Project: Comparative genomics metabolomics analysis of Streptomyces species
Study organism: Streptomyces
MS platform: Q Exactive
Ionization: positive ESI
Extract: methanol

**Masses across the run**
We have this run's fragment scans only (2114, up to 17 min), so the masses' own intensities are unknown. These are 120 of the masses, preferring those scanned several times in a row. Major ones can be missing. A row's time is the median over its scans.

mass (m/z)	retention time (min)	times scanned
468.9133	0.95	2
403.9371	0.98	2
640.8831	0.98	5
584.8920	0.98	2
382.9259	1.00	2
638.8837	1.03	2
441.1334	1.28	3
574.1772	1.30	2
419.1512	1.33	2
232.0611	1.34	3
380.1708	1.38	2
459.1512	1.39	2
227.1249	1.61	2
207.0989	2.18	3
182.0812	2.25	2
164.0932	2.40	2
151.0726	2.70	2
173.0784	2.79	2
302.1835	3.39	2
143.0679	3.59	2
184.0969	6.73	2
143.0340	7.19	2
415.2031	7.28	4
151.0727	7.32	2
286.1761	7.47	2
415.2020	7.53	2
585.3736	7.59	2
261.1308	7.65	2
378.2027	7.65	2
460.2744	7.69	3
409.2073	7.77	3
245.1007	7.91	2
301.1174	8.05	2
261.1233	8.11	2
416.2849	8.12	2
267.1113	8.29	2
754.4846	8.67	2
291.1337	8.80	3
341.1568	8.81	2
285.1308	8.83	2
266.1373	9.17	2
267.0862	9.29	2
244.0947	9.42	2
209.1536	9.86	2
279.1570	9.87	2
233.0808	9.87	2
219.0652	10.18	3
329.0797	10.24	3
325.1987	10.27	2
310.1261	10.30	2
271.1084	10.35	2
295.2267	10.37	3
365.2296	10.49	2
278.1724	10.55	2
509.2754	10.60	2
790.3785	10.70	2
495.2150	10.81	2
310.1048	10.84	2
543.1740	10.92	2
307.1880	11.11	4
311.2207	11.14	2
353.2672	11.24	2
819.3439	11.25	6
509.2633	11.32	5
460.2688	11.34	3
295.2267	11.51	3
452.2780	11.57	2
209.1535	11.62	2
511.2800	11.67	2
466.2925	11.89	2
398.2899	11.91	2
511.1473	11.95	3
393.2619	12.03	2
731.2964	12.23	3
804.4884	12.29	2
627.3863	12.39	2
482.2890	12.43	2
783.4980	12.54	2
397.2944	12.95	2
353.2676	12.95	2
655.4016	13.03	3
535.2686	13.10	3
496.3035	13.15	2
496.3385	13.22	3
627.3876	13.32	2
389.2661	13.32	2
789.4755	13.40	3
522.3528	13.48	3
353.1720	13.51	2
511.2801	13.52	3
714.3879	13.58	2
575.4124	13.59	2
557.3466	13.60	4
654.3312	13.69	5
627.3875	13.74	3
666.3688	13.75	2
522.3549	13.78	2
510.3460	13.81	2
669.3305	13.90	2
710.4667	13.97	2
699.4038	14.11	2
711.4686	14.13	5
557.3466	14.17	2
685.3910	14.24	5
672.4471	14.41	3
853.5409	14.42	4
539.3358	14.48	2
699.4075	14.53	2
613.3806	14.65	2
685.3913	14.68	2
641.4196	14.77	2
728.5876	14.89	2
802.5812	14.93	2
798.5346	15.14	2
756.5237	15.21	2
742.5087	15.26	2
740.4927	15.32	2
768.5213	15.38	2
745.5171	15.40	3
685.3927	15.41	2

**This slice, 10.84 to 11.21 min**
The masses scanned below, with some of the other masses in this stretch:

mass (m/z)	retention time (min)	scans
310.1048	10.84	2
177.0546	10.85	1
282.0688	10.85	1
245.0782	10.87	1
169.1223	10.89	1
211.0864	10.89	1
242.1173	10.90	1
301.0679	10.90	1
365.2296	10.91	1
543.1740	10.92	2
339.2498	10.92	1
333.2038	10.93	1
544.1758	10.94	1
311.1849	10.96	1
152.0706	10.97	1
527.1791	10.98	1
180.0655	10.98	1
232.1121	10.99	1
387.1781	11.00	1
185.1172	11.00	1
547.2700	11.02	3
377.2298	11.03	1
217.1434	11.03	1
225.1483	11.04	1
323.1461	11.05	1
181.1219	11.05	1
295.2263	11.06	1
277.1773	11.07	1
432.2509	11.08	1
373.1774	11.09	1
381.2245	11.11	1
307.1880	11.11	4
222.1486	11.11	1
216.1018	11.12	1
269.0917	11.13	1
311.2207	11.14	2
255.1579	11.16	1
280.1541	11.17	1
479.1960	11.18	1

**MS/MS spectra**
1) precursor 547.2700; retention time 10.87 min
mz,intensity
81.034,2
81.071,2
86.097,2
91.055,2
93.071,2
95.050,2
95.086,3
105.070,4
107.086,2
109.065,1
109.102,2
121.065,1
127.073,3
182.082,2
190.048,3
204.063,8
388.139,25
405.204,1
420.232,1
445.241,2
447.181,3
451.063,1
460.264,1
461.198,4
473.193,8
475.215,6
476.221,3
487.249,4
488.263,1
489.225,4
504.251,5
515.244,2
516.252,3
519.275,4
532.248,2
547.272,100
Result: Precursor loses C2H4O2 to 487.249. Fragments with one fitting formula: 109.102 C8H13+, 109.065 C7H9O+, 107.086 C8H11+, 105.070 C8H9+, 95.086 C7H11+, 95.050 C6H7O+, 91.055 C7H7+, 81.034 C5H5O+.

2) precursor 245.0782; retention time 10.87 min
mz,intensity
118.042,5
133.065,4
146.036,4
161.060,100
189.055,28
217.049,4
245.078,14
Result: Tentatively Diethyl phthalate, CCOC(=O)c1ccccc1C(=O)OCC or a related isomer (C12H14O4, [M+Na]+). Another ion of the same compound would help confirm this. Estimated probability 0.53.
Fragment ions: 161.060 C10H9O2+ loss of C2H5NaO2; 189.055 C11H9O3+; 245.078 C12H14NaO4+ (precursor)

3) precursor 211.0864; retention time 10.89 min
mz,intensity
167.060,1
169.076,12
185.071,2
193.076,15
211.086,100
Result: Likely 1-acetyl beta carboline, CC(=O)c1nccc2c1[nH]c1ccccc12 (C13H10N2O, [M+H]+). Estimated probability 0.74.
Fragment ions: 167.060 C11H7N2+ loss of C2H4O; 169.076 C11H9N2+ loss of C2H2O; 185.071 C11H9N2O+ loss of C2H2; 193.076 C13H9N2+ loss of H2O; 211.086 C13H11N2O+ (precursor)
Chance of each structure for C13H10N2O [M+H]+: 1-acetyl beta carboline, CC(=O)c1nccc2c1[nH]c1ccccc12 (74%); 1-(9H-pyrido[3,4-b]indol-4-yl)ethanone, CC(=O)c1cncc2[nH]c3ccccc3c12 (5%); something else (21%)

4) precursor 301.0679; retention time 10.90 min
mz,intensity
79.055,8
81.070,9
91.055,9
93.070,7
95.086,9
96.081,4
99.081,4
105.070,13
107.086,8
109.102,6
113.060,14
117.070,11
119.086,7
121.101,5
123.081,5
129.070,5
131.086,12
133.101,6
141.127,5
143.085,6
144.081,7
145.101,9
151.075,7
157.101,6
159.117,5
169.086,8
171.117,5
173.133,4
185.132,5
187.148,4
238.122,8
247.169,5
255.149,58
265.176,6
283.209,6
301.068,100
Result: Likely formula C14H14O6 ([M+Na]+, ion C14H14NaO6+). This scan alone may not settle the call. Estimated probability 0.82.
Fragment ions: 79.055 C6H7+; 81.070 C6H9+; 91.055 C7H7+; 93.070 C7H9+; 95.086 C7H11+; 99.081 C6H11O+; 105.070 C8H9+; 107.086 C8H11+; 113.060 C6H9O2+; 117.070 C9H9+; 119.086 C9H11+; 123.081 C8H11O+; 129.070 C10H9+; 131.086 C10H11+; 133.101 C10H13+; 143.085 C11H11+; 145.101 C11H13+; 151.075 C9H11O2+; 301.068 C14H14NaO6+ (precursor)

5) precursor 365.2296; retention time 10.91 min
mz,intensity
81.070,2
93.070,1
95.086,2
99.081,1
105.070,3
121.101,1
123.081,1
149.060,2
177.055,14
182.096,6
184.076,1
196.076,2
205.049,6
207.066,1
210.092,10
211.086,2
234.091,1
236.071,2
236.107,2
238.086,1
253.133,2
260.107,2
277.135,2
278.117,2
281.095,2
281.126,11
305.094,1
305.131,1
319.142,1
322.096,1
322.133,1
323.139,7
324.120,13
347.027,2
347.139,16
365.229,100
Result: Fragments with one fitting formula: 123.081 C8H11O+, 121.101 C9H13+, 105.070 C8H9+, 99.081 C6H11O+, 95.086 C7H11+, 93.070 C7H9+, 81.070 C6H9+.

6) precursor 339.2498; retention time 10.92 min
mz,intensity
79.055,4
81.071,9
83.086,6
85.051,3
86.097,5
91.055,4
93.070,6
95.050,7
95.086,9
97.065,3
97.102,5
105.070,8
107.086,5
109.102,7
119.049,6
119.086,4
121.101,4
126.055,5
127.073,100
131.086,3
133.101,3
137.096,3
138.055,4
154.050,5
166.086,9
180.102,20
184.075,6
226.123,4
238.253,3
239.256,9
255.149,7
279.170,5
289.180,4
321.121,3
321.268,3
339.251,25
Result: Fragments with one fitting formula: 109.102 C8H13+, 107.086 C8H11+, 105.070 C8H9+, 95.086 C7H11+, 95.050 C6H7O+, 93.070 C7H9+, 83.086 C6H11+, 81.071 C6H9+.

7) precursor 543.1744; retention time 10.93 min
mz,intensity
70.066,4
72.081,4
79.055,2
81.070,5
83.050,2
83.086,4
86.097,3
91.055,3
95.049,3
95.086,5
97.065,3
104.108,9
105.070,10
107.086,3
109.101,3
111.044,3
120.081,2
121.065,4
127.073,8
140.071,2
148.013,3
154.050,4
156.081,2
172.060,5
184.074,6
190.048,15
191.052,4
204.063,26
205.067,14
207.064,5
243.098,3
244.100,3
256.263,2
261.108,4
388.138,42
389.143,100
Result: Fragments with one fitting formula: 105.070 C8H9+, 104.108 C5H14NO+, 95.086 C7H11+, 81.070 C6H9+.

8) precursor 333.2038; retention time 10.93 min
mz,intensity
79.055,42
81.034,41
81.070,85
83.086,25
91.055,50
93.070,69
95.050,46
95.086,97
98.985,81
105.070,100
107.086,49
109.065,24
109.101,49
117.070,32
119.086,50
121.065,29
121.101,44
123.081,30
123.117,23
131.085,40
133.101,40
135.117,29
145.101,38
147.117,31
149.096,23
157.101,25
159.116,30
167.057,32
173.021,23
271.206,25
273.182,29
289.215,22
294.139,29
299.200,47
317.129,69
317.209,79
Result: Tentative composition C18H30NaO4+. Another ion of the same compound would help confirm this. Estimated probability 0.88.
Fragment ions: 79.055 C6H7+; 81.034 C5H5O+; 81.070 C6H9+; 83.086 C6H11+; 91.055 C7H7+; 93.070 C7H9+; 95.050 C6H7O+; 95.086 C7H11+; 105.070 C8H9+; 107.086 C8H11+; 109.065 C7H9O+; 109.101 C8H13+; 117.070 C9H9+; 119.086 C9H11+; 121.065 C8H9O+; 121.101 C9H13+; 123.081 C8H11O+; 123.117 C9H15+; 131.085 C10H11+; 133.101 C10H13+; 135.117 C10H15+; 145.101 C11H13+; 147.117 C11H15+; 149.096 C10H13O+; 157.101 C12H13+; 159.116 C12H15+; 289.215 C17H30NaO2+ loss of CO2

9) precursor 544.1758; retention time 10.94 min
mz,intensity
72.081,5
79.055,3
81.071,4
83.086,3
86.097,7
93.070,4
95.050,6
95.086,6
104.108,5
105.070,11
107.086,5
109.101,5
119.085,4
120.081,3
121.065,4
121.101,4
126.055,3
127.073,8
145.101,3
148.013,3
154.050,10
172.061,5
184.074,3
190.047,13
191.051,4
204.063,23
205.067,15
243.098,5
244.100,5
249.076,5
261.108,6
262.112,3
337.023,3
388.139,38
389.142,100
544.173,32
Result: Fragments with one fitting formula: 172.061 C7H10NO4+, 154.050 C7H8NO3+, 109.101 C8H13+, 105.070 C8H9+, 95.086 C7H11+, 95.050 C6H7O+, 86.097 C5H12N+.

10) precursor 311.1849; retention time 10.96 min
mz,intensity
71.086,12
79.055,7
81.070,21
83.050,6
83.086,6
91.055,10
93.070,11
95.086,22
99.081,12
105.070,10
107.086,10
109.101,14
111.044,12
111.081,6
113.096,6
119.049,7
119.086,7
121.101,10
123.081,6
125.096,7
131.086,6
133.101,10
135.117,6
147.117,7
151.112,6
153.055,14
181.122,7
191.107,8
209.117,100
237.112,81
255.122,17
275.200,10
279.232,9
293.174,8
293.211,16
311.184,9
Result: The ion is C17H27O5+. Estimated probability 0.97.
Fragment ions: 71.086 C5H11+; 79.055 C6H7+; 81.070 C6H9+; 83.050 C5H7O+; 83.086 C6H11+; 91.055 C7H7+; 93.070 C7H9+; 95.086 C7H11+; 99.081 C6H11O+; 105.070 C8H9+; 107.086 C8H11+; 109.101 C8H13+; 111.044 C6H7O2+; 111.081 C7H11O+; 113.096 C7H13O+; 119.049 C8H7O+; 119.086 C9H11+; 121.101 C9H13+; 123.081 C8H11O+; 125.096 C8H13O+; 131.086 C10H11+; 133.101 C10H13+; 135.117 C10H15+; 147.117 C11H15+; 151.112 C10H15O+; 153.055 C8H9O3+; 181.122 C11H17O2+; 191.107 C12H15O2+; 209.117 C12H17O3+; 237.112 C13H17O4+ loss of C4H10O; 255.122 C13H19O5+ loss of C4H8; 293.174 C17H25O4+ loss of H2O; 311.184 C17H27O5+ (precursor)

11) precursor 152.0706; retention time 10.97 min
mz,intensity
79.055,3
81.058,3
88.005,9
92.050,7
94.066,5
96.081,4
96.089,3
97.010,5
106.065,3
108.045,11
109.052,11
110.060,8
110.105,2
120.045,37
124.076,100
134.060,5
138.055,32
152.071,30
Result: The ion is C8H10NO2+. Estimated probability 1.00.
Fragment ions: 92.050 C6H6N+ loss of C2H4O2; 94.066 C6H8N+ loss of C2H2O2; 108.045 C6H6NO+ loss of C2H4O; 109.052 C6H7NO+•; 110.060 C6H8NO+ loss of C2H2O; 120.045 C7H6NO+ loss of CH4O; 124.076 C7H10NO+ loss of CO; 134.060 C8H8NO+ loss of H2O; 138.055 C7H8NO2+ loss of CH2; 152.071 C8H10NO2+ (precursor)

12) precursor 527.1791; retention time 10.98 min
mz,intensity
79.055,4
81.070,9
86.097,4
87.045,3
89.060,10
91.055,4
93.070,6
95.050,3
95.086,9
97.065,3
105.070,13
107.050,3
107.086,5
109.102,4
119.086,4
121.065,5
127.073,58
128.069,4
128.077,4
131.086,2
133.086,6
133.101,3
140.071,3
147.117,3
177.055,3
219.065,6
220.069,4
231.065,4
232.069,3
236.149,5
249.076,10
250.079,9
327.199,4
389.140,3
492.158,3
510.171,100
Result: Tentative composition C28H28N2NaO7+. Another ion of the same compound would help confirm this.

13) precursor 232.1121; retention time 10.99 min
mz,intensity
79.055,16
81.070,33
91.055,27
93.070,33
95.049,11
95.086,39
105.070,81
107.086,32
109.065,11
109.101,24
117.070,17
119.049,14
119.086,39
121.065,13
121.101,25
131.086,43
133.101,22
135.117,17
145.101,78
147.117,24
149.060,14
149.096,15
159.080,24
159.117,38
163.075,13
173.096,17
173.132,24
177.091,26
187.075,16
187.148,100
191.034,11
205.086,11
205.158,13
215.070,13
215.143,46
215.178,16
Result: Fragments with one fitting formula: 109.101 C8H13+, 109.065 C7H9O+, 107.086 C8H11+, 95.086 C7H11+, 95.049 C6H7O+, 93.070 C7H9+, 91.055 C7H7+, 81.070 C6H9+, 79.055 C6H7+.

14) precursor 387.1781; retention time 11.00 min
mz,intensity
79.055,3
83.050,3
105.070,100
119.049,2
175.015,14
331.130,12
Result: Tentative composition C22H27O6+. Estimated probability 0.64.
Fragment ions: 105.070 C8H9+
Chance of each structure for C22H26O6 [M+H]+: Cc1ccc(C2OC3COC(c4ccc(C)cc4)OC3C(C(O)CO)O2)cc1 (49%); something else (51%)

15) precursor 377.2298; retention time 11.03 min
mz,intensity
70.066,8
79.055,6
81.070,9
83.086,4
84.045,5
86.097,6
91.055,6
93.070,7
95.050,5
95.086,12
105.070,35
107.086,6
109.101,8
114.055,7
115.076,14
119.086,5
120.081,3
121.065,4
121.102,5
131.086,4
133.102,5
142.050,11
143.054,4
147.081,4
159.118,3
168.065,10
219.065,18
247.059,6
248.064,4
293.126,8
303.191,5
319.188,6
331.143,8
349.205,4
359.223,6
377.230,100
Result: Fragments with one fitting formula: 159.118 C12H15+, 142.050 C6H8NO3+, 133.102 C10H13+, 131.086 C10H11+, 121.102 C9H13+, 121.065 C8H9O+, 120.081 C8H10N+, 119.086 C9H11+, 115.076 C6H11O2+, 114.055 C5H8NO2+, 109.101 C8H13+, 107.086 C8H11+, 105.070 C8H9+, 95.086 C7H11+, 95.050 C6H7O+, 93.070 C7H9+, 91.055 C7H7+, 86.097 C5H12N+, 84.045 C4H6NO+, 81.070 C6H9+, 79.055 C6H7+.

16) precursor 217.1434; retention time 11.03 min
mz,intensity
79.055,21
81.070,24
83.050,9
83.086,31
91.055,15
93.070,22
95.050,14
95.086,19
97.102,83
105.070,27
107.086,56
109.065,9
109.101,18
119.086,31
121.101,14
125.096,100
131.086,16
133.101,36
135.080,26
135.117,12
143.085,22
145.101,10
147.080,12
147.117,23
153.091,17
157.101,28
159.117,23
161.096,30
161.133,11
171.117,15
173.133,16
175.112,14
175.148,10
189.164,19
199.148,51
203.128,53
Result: A weak lead: MG 8:0;O, C11H22O5, [M+H-H2O]+. Estimated probability 0.67.
Fragment ions: 79.055 C6H7+; 81.070 C6H9+; 83.050 C5H7O+; 83.086 C6H11+; 91.055 C7H7+; 93.070 C7H9+; 95.050 C6H7O+; 95.086 C7H11+; 97.102 C7H13+; 105.070 C8H9+; 107.086 C8H11+; 109.065 C7H9O+; 109.101 C8H13+; 119.086 C9H11+; 121.101 C9H13+; 125.096 C8H13O+ loss of C3H8O3; 131.086 C10H11+; 133.101 C10H13+; 135.080 C9H11O+; 135.117 C10H15+; 145.101 C11H13+; 147.080 C10H11O+; 153.091 C9H13O2+; 203.128 C10H19O4+ loss of CH2

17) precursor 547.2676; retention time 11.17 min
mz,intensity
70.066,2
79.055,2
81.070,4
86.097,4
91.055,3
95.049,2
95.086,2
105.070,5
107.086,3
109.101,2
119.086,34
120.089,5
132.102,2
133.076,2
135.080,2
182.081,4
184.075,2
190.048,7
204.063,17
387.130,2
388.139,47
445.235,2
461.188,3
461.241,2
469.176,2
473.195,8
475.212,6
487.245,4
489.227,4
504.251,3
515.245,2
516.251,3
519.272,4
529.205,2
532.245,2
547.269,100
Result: Fragments with one fitting formula: 135.080 C9H11O+, 133.076 C8H9N2+, 119.086 C9H11+, 107.086 C8H11+, 105.070 C8H9+, 91.055 C7H7+, 86.097 C5H12N+, 81.070 C6H9+.

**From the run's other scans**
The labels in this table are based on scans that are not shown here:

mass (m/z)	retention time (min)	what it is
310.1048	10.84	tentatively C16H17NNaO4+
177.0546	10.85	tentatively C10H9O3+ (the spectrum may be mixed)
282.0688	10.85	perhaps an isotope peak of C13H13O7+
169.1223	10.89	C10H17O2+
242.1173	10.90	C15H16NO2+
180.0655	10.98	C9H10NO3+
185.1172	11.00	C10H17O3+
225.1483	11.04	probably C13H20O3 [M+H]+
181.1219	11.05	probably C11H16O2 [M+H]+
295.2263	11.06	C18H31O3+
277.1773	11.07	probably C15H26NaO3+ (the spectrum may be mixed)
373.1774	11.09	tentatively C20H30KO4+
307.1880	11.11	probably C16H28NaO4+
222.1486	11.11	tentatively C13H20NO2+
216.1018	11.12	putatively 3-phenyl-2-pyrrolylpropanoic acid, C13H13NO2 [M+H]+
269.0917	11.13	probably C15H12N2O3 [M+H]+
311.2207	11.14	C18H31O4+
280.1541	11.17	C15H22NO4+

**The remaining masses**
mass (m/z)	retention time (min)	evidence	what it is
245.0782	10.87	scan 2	tentatively Diethyl phthalate or an isomer, C12H14O4 [M+Na]+, usually a lab contaminant
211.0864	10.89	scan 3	likely 1-acetyl beta carboline, C13H10N2O [M+H]+
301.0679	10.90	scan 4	probably C14H14O6 [M+Na]+
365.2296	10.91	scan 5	not assigned
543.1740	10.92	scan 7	not assigned
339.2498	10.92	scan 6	not assigned
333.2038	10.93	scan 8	tentatively C18H30NaO4+
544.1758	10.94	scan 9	not assigned
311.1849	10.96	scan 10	C17H27O5+
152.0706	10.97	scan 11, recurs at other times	C8H10NO2+ (perhaps background, or a peak's tail)
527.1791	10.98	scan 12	tentatively C28H28N2NaO7+
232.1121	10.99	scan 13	not assigned
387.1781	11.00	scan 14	tentatively C22H27O6+
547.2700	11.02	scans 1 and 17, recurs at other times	not assigned (perhaps background, or a peak's tail)
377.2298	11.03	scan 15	not assigned
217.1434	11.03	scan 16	tentatively MG 8:0;O, C11H22O5 [M+H-H2O]+
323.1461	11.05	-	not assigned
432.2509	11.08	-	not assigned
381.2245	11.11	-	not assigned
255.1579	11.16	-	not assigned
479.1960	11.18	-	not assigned